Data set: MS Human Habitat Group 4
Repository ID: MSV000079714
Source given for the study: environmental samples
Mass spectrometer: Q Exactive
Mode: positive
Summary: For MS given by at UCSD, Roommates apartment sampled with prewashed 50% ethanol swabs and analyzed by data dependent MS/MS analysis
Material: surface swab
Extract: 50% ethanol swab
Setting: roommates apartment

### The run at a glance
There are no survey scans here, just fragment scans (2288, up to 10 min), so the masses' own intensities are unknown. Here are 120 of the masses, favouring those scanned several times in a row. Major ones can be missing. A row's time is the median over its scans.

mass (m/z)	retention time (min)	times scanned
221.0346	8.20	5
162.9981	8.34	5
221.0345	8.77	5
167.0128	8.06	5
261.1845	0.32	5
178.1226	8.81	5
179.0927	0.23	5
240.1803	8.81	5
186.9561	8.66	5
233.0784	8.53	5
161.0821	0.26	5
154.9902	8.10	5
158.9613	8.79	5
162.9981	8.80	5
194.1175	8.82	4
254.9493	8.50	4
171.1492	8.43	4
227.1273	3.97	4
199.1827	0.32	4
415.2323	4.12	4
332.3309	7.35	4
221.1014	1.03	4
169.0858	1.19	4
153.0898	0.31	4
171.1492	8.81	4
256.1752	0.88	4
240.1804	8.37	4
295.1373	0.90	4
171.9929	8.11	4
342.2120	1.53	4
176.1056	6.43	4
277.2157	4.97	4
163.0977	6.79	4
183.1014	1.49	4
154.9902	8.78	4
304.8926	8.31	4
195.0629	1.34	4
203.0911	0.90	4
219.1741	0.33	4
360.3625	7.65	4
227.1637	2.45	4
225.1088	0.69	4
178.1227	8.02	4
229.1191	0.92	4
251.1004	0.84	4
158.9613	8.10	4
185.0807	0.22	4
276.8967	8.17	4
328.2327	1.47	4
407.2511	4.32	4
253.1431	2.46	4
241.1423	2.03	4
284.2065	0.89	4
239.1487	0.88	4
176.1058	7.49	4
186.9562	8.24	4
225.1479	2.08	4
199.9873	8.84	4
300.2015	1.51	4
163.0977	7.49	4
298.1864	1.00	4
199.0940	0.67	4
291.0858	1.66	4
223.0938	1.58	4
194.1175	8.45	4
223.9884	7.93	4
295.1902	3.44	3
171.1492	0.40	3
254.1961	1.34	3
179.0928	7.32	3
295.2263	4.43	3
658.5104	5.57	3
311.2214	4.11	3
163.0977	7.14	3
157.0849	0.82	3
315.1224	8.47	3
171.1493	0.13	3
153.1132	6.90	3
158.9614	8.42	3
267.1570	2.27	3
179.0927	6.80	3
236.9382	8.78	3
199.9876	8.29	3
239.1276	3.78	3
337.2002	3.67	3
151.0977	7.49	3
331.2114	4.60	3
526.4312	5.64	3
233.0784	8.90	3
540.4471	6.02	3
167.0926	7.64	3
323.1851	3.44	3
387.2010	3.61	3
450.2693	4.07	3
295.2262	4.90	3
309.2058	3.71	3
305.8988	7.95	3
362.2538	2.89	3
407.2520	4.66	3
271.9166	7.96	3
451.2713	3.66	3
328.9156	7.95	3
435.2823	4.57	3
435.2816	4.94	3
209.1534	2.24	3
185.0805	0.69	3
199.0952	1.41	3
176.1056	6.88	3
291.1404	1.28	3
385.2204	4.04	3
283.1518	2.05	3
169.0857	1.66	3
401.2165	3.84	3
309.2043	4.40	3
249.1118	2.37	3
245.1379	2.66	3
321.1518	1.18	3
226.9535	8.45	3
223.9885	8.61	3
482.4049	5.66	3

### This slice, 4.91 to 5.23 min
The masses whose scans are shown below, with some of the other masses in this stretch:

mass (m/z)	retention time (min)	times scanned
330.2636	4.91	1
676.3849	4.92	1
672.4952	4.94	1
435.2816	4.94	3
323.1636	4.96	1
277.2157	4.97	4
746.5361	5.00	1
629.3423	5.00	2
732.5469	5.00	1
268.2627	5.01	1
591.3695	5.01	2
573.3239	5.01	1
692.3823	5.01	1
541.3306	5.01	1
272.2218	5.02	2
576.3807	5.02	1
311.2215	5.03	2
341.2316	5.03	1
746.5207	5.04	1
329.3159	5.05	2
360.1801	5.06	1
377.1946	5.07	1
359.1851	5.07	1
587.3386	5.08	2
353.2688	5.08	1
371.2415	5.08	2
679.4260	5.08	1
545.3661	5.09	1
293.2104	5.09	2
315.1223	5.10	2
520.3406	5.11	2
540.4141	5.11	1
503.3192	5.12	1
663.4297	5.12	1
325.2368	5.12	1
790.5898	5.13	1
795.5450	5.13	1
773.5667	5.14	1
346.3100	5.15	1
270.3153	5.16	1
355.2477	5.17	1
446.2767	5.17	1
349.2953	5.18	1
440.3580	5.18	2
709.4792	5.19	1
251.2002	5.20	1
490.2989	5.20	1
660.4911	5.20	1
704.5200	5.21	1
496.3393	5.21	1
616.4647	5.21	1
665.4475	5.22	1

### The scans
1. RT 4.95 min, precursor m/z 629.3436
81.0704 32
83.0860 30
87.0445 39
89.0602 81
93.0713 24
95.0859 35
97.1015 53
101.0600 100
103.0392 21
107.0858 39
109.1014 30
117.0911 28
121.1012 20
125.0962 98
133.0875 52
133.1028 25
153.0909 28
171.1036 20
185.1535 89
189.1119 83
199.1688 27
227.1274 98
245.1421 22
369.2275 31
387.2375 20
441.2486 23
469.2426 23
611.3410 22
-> Fragments with one fitting formula: 121.1012 C9H13+, 117.0911 C6H13O2+, 109.1014 C8H13+, 107.0858 C8H11+, 103.0392 C4H7O3+, 101.0600 C5H9O2+, 97.1015 C7H13+, 95.0859 C7H11+, 89.0602 C4H9O2+, 87.0445 C4H7O2+, 83.0860 C6H11+, 81.0704 C6H9+.

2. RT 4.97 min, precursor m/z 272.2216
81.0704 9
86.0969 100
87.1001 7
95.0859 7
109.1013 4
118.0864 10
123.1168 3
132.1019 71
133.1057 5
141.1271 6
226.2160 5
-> C15H30NO3+; most likely C15H29NO3 as [M+H]+. No structure assigned. Estimated probability 0.96. Likely class: Carboxylic acids and derivatives.
Annotated peaks: 81.0704 C6H9+; 86.0969 C5H12N+; 95.0859 C7H11+; 118.0864 C5H12NO2+; 132.1019 C6H14NO2+; 141.1271 C9H17O+; 226.2160 C14H28NO+
Ranked candidates for C15H29NO3 [M+H]+: Leu-C9:0, CCCCCCCCC(=O)NC(CC(C)C)C(=O)O (in silico) 0.12; 4-methyl-2-(7-methyloctanoylamino)pentanoic acid, CC(C)CCCCCC(=O)NC(CC(C)C)C(=O)O 0.04; none of these 0.84

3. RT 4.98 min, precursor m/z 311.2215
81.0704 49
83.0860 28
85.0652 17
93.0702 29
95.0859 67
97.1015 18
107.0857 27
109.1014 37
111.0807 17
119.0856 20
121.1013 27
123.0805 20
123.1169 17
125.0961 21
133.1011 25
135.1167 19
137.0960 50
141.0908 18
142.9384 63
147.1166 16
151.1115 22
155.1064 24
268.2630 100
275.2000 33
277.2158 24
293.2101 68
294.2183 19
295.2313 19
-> Composition C18H31O4+; not identified further. Estimated probability 1.00. Likely class: Fatty Acyls.
Annotated peaks: 81.0704 C6H9+; 83.0860 C6H11+; 85.0652 C5H9O+; 93.0702 C7H9+; 95.0859 C7H11+; 97.1015 C7H13+; 107.0857 C8H11+; 109.1014 C8H13+; 111.0807 C7H11O+; 119.0856 C9H11+; 121.1013 C9H13+; 123.1169 C9H15+; 135.1167 C10H15+; 137.0960 C9H13O+; 141.0908 C8H13O2+; 147.1166 C11H15+; 151.1115 C10H15O+; 155.1064 C9H15O2+; 275.2000 C18H27O2+; 294.2183 C18H30O3+•

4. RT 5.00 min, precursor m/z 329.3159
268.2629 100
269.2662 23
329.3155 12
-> [M+H]+ of C19H40N2O2; a weak lead is N,N-dimethyl-3-(tetradecanoylamino)propan-1-amine oxide, CCCCCCCCCCCCCC(=O)NCCC[N+](C)(C)[O-] or something close to it. Estimated probability 0.62. Likely class: Fatty Acyls.
Annotated peaks: 268.2629 C17H34NO+; 329.3155 C19H41N2O2+ precursor

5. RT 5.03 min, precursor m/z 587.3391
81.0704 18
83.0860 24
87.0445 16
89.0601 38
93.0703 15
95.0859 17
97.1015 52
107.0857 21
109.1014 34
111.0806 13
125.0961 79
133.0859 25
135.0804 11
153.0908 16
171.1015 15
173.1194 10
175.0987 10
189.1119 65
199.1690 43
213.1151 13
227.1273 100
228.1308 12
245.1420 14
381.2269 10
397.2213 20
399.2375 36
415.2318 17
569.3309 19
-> Tentative composition C30H51O11+. This ion alone may not settle the call. Estimated probability 0.80.
Annotated peaks: 81.0704 C6H9+; 83.0860 C6H11+; 87.0445 C4H7O2+; 89.0601 C4H9O2+; 93.0703 C7H9+; 95.0859 C7H11+; 97.1015 C7H13+; 107.0857 C8H11+; 109.1014 C8H13+; 111.0806 C7H11O+; 135.0804 C9H11O+; 153.0908 C9H13O2+; 171.1015 C9H15O3+; 189.1119 C9H17O4+; 199.1690 C12H23O2+; 227.1273 C12H19O4+; 381.2269 C21H33O6+; 397.2213 C21H33O7+; 399.2375 C21H35O7+; 415.2318 C21H35O8+; 569.3309 C30H49O10+

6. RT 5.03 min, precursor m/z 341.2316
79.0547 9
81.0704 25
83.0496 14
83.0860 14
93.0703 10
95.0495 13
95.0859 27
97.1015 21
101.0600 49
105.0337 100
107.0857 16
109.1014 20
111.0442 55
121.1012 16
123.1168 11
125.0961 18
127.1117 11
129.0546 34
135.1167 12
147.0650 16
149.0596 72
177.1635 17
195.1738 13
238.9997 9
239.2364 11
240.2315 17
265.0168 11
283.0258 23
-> Tentative composition C19H33O5+. This ion alone may not settle the call. Estimated probability 0.76.
Annotated peaks: 79.0547 C6H7+; 81.0704 C6H9+; 83.0496 C5H7O+; 83.0860 C6H11+; 93.0703 C7H9+; 95.0495 C6H7O+; 95.0859 C7H11+; 97.1015 C7H13+; 101.0600 C5H9O2+; 105.0337 C7H5O+; 107.0857 C8H11+; 109.1014 C8H13+; 111.0442 C6H7O2+; 121.1012 C9H13+; 123.1168 C9H15+; 127.1117 C8H15O+; 129.0546 C6H9O3+; 135.1167 C10H15+; 147.0650 C6H11O4+; 149.0596 C9H9O2+; 177.1635 C13H21+; 195.1738 C13H23O+; 239.2364 C16H31O+

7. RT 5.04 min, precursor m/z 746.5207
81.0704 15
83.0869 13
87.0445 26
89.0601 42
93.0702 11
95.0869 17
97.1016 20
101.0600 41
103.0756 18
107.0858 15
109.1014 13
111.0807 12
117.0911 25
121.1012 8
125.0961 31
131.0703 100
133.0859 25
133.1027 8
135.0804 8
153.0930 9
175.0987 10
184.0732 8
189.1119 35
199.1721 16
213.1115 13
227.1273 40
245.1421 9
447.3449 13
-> Tentative formulas, best first: C43H72NO9+ 0.59. If right, neutral C43H71NO9, [M+H]+. Assuming C43H72NO9+: assigned ions: 227.1273 C12H19O4+, 213.1115 C11H17O4+, 189.1119 C9H17O4+, 135.0804 C9H11O+, 131.0703 C6H11O3+, 121.1012 C9H13+, 117.0911 C6H13O2+, 111.0807 C7H11O+, 109.1014 C8H13+, 107.0858 C8H11+, 103.0756 C5H11O2+, 101.0600 C5H9O2+, 97.1016 C7H13+, 93.0702 C7H9+, 87.0445 C4H7O2+, 81.0704 C6H9+.

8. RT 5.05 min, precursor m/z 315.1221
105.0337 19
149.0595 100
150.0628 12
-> Likely Diethylene glycol dibenzoate, O=C(OCCOCCOC(=O)c1ccccc1)c1ccccc1 or a close isomer (C18H18O5, [M+H]+). Estimated probability 0.89.
Annotated peaks: 105.0337 C7H5O+; 149.0595 C9H9O2+
Ranked candidates for C18H18O5 [M+H]+: Diethylene glycol dibenzoate, O=C(OCCOCCOC(=O)c1ccccc1)c1ccccc1 0.42; none of these 0.58

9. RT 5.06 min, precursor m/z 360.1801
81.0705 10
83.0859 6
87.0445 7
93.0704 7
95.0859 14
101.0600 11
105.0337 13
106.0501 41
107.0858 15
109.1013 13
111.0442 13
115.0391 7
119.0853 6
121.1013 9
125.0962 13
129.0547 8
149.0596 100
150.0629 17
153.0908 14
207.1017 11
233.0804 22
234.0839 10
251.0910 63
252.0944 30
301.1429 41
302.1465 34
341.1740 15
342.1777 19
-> Tentative formulas, best first: C20H26NO5+ 0.50. Assuming C20H26NO5+: fragment formulas: 301.1429 C18H21O4+, 251.0910 C13H15O5+, 233.0804 C13H13O4+, 207.1017 C12H15O3+, 153.0908 C9H13O2+, 149.0596 C9H9O2+, 129.0547 C6H9O3+, 121.1013 C9H13+, 119.0853 C9H11+, 115.0391 C5H7O3+, 111.0442 C6H7O2+, 109.1013 C8H13+, 107.0858 C8H11+, 106.0501 C3H8NO3+, 105.0337 C7H5O+, 101.0600 C5H9O2+, 95.0859 C7H11+, 93.0704 C7H9+, 87.0445 C4H7O2+, 83.0859 C6H11+, 81.0705 C6H9+.

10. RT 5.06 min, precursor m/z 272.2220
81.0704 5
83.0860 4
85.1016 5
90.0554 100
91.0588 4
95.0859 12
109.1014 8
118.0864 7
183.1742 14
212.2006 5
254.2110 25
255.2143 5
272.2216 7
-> C15H30NO3+; most likely C15H29NO3 as [M+H]+. No structure assigned. Estimated probability 0.99. Likely class: Carboxylic acids and derivatives.
Annotated peaks: 81.0704 C6H9+; 83.0860 C6H11+; 85.1016 C6H13+; 90.0554 C3H8NO2+; 95.0859 C7H11+; 109.1014 C8H13+; 118.0864 C5H12NO2+; 183.1742 C12H23O+; 212.2006 C13H26NO+; 254.2110 C15H28NO2+; 272.2216 C15H30NO3+ precursor
Ranked candidates for C15H29NO3 [M+H]+: 2-(dodecanoylamino)propanoic acid, CCCCCCCCCCCC(=O)NC(C)C(=O)O 0.20; 3-(dodecanoylamino)propanoic acid, CCCCCCCCCCCC(=O)NCCC(=O)O 0.11; N-Dodecanoyl-N-methylglycine, CCCCCCCCCCCC(=O)N(C)CC(=O)O 0.03; none of these 0.66

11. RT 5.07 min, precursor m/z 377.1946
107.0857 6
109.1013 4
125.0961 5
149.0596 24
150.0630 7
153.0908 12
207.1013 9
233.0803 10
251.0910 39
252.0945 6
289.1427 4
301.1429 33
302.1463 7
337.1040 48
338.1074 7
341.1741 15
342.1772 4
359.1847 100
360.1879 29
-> C21H29O6+; most likely C21H28O6 as [M+H]+. No structure assigned. Estimated probability 0.95.
Annotated peaks: 107.0857 C8H11+; 149.0596 C9H9O2+; 153.0908 C9H13O2+; 207.1013 C12H15O3+; 233.0803 C13H13O4+; 251.0910 C13H15O5+; 289.1427 C17H21O4+; 301.1429 C18H21O4+; 341.1741 C21H25O4+; 359.1847 C21H27O5+

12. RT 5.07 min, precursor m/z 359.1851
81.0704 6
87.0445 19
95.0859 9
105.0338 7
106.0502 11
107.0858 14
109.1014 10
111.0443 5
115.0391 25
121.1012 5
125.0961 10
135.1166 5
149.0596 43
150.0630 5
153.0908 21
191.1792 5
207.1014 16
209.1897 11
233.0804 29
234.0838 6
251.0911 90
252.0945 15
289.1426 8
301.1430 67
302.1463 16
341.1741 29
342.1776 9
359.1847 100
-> Elutes with scan 11, and together they fit one molecule, C21H28O6, as [M+H]+ there and [M+H-H2O]+ here. That would make the ion C21H27O5+.
Annotated peaks: 81.0704 C6H9+; 87.0445 C4H7O2+; 95.0859 C7H11+; 105.0338 C7H5O+; 107.0858 C8H11+; 109.1014 C8H13+; 111.0443 C6H7O2+; 115.0391 C5H7O3+; 121.1012 C9H13+; 135.1166 C10H15+; 149.0596 C9H9O2+; 153.0908 C9H13O2+; 191.1792 C14H23+; 207.1014 C12H15O3+; 233.0804 C13H13O4+; 251.0911 C13H15O5+; 289.1426 C17H21O4+; 301.1430 C18H21O4+; 341.1741 C21H25O4+; 359.1847 C21H27O5+ precursor

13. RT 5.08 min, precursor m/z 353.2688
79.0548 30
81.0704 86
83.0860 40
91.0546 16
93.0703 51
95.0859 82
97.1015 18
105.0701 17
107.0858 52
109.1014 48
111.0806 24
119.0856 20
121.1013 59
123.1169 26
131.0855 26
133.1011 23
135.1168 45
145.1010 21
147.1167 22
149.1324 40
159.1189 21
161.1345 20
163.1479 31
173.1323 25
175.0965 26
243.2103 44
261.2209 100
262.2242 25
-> Tentatively the lipid MG 18:3 (C21H36O4, [M+H]+). Estimated probability 0.56.
Annotated peaks: 79.0548 C6H7+; 81.0704 C6H9+; 83.0860 C6H11+; 91.0546 C7H7+; 93.0703 C7H9+; 95.0859 C7H11+; 97.1015 C7H13+; 105.0701 C8H9+; 107.0858 C8H11+; 109.1014 C8H13+; 111.0806 C7H11O+; 119.0856 C9H11+; 121.1013 C9H13+; 123.1169 C9H15+; 131.0855 C10H11+; 135.1168 C10H15+; 145.1010 C11H13+; 147.1167 C11H15+; 149.1324 C11H17+; 163.1479 C12H19+; 173.1323 C13H17+; 175.0965 C8H15O4+; 243.2103 C18H27+; 261.2209 C18H29O+

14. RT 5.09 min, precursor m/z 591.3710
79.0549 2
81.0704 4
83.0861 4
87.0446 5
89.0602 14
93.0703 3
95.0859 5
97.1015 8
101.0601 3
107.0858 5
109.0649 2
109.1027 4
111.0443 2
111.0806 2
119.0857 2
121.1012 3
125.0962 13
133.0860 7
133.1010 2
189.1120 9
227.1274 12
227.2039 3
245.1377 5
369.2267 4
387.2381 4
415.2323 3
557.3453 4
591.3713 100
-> Tentatively CCCCCCCCCC(=O)OCCOCCOCCOCCOCCOCCOCCOCCOCCO (C28H56O11, [M+Na]+). This ion alone may not settle the call. Estimated probability 0.67.
Annotated peaks: 79.0549 C6H7+; 81.0704 C6H9+; 83.0861 C6H11+; 87.0446 C4H7O2+; 89.0602 C4H9O2+; 93.0703 C7H9+; 95.0859 C7H11+; 97.1015 C7H13+; 101.0601 C5H9O2+; 107.0858 C8H11+; 109.0649 C7H9O+; 111.0443 C6H7O2+; 111.0806 C7H11O+; 119.0857 C9H11+; 121.1012 C9H13+; 189.1120 C9H17O4+; 227.1274 C12H19O4+; 245.1377 C12H21O5+; 369.2267 C18H34NaO6+; 415.2323 C19H36NaO8+; 591.3713 C28H56NaO11+ precursor

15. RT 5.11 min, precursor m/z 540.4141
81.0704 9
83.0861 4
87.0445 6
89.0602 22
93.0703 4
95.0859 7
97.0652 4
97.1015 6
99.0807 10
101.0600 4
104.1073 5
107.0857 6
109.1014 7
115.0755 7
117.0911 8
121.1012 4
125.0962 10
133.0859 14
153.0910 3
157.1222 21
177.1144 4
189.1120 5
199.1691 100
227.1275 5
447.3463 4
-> Fragments with one fitting formula: 117.0911 C6H13O2+, 115.0755 C6H11O2+, 109.1014 C8H13+, 107.0857 C8H11+, 99.0807 C6H11O+, 97.1015 C7H13+, 95.0859 C7H11+, 89.0602 C4H9O2+, 87.0445 C4H7O2+, 81.0704 C6H9+.

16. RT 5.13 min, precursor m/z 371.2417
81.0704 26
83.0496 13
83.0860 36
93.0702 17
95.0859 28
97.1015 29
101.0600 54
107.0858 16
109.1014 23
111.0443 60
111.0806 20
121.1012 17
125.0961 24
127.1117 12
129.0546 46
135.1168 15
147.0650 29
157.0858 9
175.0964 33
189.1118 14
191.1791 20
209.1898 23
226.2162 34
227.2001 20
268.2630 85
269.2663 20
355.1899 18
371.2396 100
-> Precursor loses C6H10O5 to 209.1898, C6H12O6 to 191.1791. Fragments with one fitting formula: 135.1168 C10H15+, 129.0546 C6H9O3+, 127.1117 C8H15O+, 121.1012 C9H13+, 111.0806 C7H11O+, 111.0443 C6H7O2+, 109.1014 C8H13+, 107.0858 C8H11+, 101.0600 C5H9O2+, 97.1015 C7H13+, 95.0859 C7H11+, 93.0702 C7H9+, 83.0860 C6H11+, 83.0496 C5H7O+, 81.0704 C6H9+.

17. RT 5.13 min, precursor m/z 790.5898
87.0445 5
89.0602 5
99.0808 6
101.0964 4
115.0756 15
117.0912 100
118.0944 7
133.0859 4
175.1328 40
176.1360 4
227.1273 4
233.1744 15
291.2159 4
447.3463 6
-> [M+NH4]+ of C39H80O14, probably CC(O)COC(C)COC(C)COC(C)COC(C)COC(C)COC(C)COC(C)COC(C)COC(C)COC(C)COC(C)COC(C)CO. Estimated probability 0.75. Likely class: Organooxygen compounds.
Annotated peaks: 87.0445 C4H7O2+; 89.0602 C4H9O2+ (*COC(C)CO); 99.0808 C6H11O+; 101.0964 C6H13O+; 115.0756 C6H11O2+; 117.0912 C6H13O2+; 175.1328 C9H19O3+; 233.1744 C12H25O4+
Ranked candidates for C39H80O14 [M+NH4]+: CC(O)COC(C)COC(C)COC(C)COC(C)COC(C)COC(C)COC(C)COC(C)COC(C)COC(C)COC(C)COC(C)CO 0.75; none of these 0.25

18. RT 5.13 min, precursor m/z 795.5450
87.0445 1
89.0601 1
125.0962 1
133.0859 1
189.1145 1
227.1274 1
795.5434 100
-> Elutes with scan 17, and the two masses fit one molecule, C39H80O14, as [M+NH4]+ there and [M+Na]+ here. [M+Na]+ of C39H80O14, probably CC(O)COC(C)COC(C)COC(C)COC(C)COC(C)COC(C)COC(C)COC(C)COC(C)COC(C)COC(C)COC(C)CO. Estimated probability 0.71. Likely class: Organooxygen compounds. This ion alone may not settle the call.
Annotated peaks: 87.0445 C4H7O2+; 89.0601 C4H9O2+ (*COC(C)CO); 227.1274 C12H19O4+; 795.5434 C39H80NaO14+ precursor

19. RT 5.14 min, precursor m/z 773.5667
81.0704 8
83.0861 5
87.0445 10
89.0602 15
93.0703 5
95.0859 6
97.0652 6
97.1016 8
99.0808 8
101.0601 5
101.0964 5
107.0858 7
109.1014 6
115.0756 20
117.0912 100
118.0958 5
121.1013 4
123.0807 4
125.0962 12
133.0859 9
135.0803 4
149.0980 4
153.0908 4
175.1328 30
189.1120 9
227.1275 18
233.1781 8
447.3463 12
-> Fragments with one fitting formula: 117.0912 C6H13O2+, 115.0756 C6H11O2+, 109.1014 C8H13+, 107.0858 C8H11+, 101.0964 C6H13O+, 99.0808 C6H11O+, 97.1016 C7H13+, 97.0652 C6H9O+, 95.0859 C7H11+, 89.0602 C4H9O2+, 87.0445 C4H7O2+, 81.0704 C6H9+.

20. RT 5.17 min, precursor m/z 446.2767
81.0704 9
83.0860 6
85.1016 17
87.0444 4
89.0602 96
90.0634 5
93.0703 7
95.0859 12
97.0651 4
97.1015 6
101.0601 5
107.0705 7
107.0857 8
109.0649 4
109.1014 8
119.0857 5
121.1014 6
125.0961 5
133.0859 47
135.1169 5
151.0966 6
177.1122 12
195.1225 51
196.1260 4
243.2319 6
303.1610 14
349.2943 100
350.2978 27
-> Fragments with one fitting formula: 121.1014 C9H13+, 119.0857 C9H11+, 109.1014 C8H13+, 107.0857 C8H11+, 107.0705 C4H11O3+, 101.0601 C5H9O2+, 97.1015 C7H13+, 95.0859 C7H11+, 93.0703 C7H9+, 89.0602 C4H9O2+, 85.1016 C6H13+, 83.0860 C6H11+, 81.0704 C6H9+.

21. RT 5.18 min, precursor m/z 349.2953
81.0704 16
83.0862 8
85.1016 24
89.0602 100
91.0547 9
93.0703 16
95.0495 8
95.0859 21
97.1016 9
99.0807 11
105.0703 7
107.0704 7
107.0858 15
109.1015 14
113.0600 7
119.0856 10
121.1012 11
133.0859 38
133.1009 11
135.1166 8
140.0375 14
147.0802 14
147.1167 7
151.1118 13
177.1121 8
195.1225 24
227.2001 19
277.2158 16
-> [M+H]+ of C19H40O5; a weak lead is 2-[2-[2-(2-undecoxyethoxy)ethoxy]ethoxy]ethanol, CCCCCCCCCCCOCCOCCOCCOCCO or something close to it. Estimated probability 0.51. Likely class: Organooxygen compounds.
Annotated peaks: 81.0704 C6H9+; 83.0862 C6H11+; 85.1016 C6H13+; 91.0547 C7H7+; 93.0703 C7H9+; 95.0495 C6H7O+; 95.0859 C7H11+; 97.1016 C7H13+; 99.0807 C6H11O+; 105.0703 C8H9+; 107.0704 C4H11O3+; 107.0858 C8H11+; 109.1015 C8H13+; 113.0600 C6H9O2+; 119.0856 C9H11+; 121.1012 C9H13+; 135.1166 C10H15+; 147.1167 C11H15+; 151.1118 C10H15O+; 195.1225 C8H19O5+

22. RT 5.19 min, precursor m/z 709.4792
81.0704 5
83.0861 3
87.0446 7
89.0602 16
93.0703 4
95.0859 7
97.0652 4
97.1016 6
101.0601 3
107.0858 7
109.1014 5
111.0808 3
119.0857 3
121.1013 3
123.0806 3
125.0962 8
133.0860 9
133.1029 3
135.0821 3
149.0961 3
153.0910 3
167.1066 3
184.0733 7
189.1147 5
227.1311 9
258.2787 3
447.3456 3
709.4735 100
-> Fragments with one fitting formula: 149.0961 C10H13O+, 121.1013 C9H13+, 119.0857 C9H11+, 111.0808 C7H11O+, 109.1014 C8H13+, 107.0858 C8H11+, 101.0601 C5H9O2+, 97.1016 C7H13+, 97.0652 C6H9O+, 95.0859 C7H11+, 93.0703 C7H9+, 89.0602 C4H9O2+, 87.0446 C4H7O2+, 83.0861 C6H11+, 81.0704 C6H9+.

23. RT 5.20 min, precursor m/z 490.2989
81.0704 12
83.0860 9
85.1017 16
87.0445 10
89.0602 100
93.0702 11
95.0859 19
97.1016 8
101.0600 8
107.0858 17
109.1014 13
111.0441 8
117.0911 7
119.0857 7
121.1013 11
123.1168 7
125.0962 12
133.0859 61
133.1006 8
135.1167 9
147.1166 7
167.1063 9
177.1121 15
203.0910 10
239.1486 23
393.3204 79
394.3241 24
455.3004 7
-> Fragments with one fitting formula: 147.1166 C11H15+, 135.1167 C10H15+, 123.1168 C9H15+, 121.1013 C9H13+, 119.0857 C9H11+, 117.0911 C6H13O2+, 111.0441 C6H7O2+, 109.1014 C8H13+, 107.0858 C8H11+, 101.0600 C5H9O2+, 97.1016 C7H13+, 95.0859 C7H11+, 93.0702 C7H9+, 89.0602 C4H9O2+, 87.0445 C4H7O2+, 85.1017 C6H13+, 83.0860 C6H11+, 81.0704 C6H9+.

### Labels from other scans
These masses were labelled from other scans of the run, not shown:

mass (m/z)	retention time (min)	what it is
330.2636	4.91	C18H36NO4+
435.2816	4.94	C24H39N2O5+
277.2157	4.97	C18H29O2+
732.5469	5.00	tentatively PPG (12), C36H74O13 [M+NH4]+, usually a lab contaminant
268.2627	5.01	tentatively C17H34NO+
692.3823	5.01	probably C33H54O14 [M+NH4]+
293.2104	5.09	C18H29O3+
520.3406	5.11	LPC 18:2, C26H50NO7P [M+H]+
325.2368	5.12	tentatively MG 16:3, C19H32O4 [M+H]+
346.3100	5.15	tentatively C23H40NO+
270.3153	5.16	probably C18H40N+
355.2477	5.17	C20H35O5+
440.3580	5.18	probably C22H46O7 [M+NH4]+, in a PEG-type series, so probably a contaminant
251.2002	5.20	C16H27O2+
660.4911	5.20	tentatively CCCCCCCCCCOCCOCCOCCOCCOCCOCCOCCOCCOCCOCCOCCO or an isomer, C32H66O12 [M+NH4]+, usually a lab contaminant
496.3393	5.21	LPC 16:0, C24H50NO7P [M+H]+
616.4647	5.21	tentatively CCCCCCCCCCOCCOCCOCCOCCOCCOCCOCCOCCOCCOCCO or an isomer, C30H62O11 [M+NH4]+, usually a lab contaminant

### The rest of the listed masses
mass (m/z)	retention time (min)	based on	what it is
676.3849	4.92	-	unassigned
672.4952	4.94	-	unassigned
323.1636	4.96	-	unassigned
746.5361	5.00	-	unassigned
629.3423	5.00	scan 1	unassigned
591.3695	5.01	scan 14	tentatively CCCCCCCCCC(=O)OCCOCCOCCOCCOCCOCCOCCOCCOCCO, C28H56O11 [M+Na]+, usually a lab contaminant
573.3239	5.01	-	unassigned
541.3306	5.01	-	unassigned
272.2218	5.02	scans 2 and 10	probably C15H29NO3 [M+H]+
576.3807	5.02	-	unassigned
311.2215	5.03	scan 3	C18H31O4+
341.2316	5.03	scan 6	tentatively C19H33O5+
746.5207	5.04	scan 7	unassigned
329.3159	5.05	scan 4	tentatively N,N-dimethyl-3-(tetradecanoylamino)propan-1-amine oxide or an isomer, C19H40N2O2 [M+H]+, usually a lab contaminant
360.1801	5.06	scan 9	unassigned
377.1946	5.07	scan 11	probably C21H28O6 [M+H]+
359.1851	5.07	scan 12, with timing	probably [M+H-H2O]+ of the molecule that gives 377.1946 (C21H28O6)
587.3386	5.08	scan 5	tentatively C30H51O11+
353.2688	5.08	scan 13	tentatively MG 18:3, C21H36O4 [M+H]+
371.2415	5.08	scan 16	unassigned
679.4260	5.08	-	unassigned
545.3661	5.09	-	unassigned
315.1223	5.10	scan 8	likely Diethylene glycol dibenzoate or an isomer, C18H18O5 [M+H]+, usually a lab contaminant
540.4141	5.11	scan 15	unassigned
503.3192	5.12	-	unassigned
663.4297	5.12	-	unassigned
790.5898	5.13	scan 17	likely CC(O)COC(C)COC(C)COC(C)COC(C)COC(C)COC(C)COC(C)COC(C)COC(C)COC(C)COC(C)COC(C)CO, C39H80O14 [M+NH4]+, usually a lab contaminant
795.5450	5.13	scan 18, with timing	probably [M+Na]+ of the molecule that gives 790.5898 (C39H80O14), usually a lab contaminant
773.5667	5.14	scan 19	unassigned
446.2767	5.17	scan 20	unassigned
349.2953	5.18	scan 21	tentatively 2-[2-[2-(2-undecoxyethoxy)ethoxy]ethoxy]ethanol or an isomer, C19H40O5 [M+H]+, usually a lab contaminant
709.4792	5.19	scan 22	unassigned
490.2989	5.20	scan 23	unassigned
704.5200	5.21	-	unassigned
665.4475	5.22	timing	probably [M+Na]+ of the molecule that gives 660.4911 (tentatively CCCCCCCCCCOCCOCCOCCOCCOCCOCCOCCOCCOCCOCCOCCO or an isomer), usually a lab contaminant

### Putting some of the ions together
- At 5.07 min, 2 masses probably come from one molecule, C21H28O6: 377.1946 [M+H]+ and 359.1851 [M+H-H2O]+.
- At 5.13 min, 2 masses probably come from one molecule, likely CC(O)COC(C)COC(C)COC(C)COC(C)COC(C)COC(C)COC(C)COC(C)COC(C)COC(C)COC(C)COC(C)CO (C39H80O14), usually a lab contaminant: 790.5898 [M+NH4]+ and 795.5450 [M+Na]+.
- At 5.20 min, 2 masses probably come from one molecule, tentatively CCCCCCCCCCOCCOCCOCCOCCOCCOCCOCCOCCOCCOCCOCCO or an isomer (C32H66O12), usually a lab contaminant: 660.4911 [M+NH4]+ and 665.4475 [M+Na]+.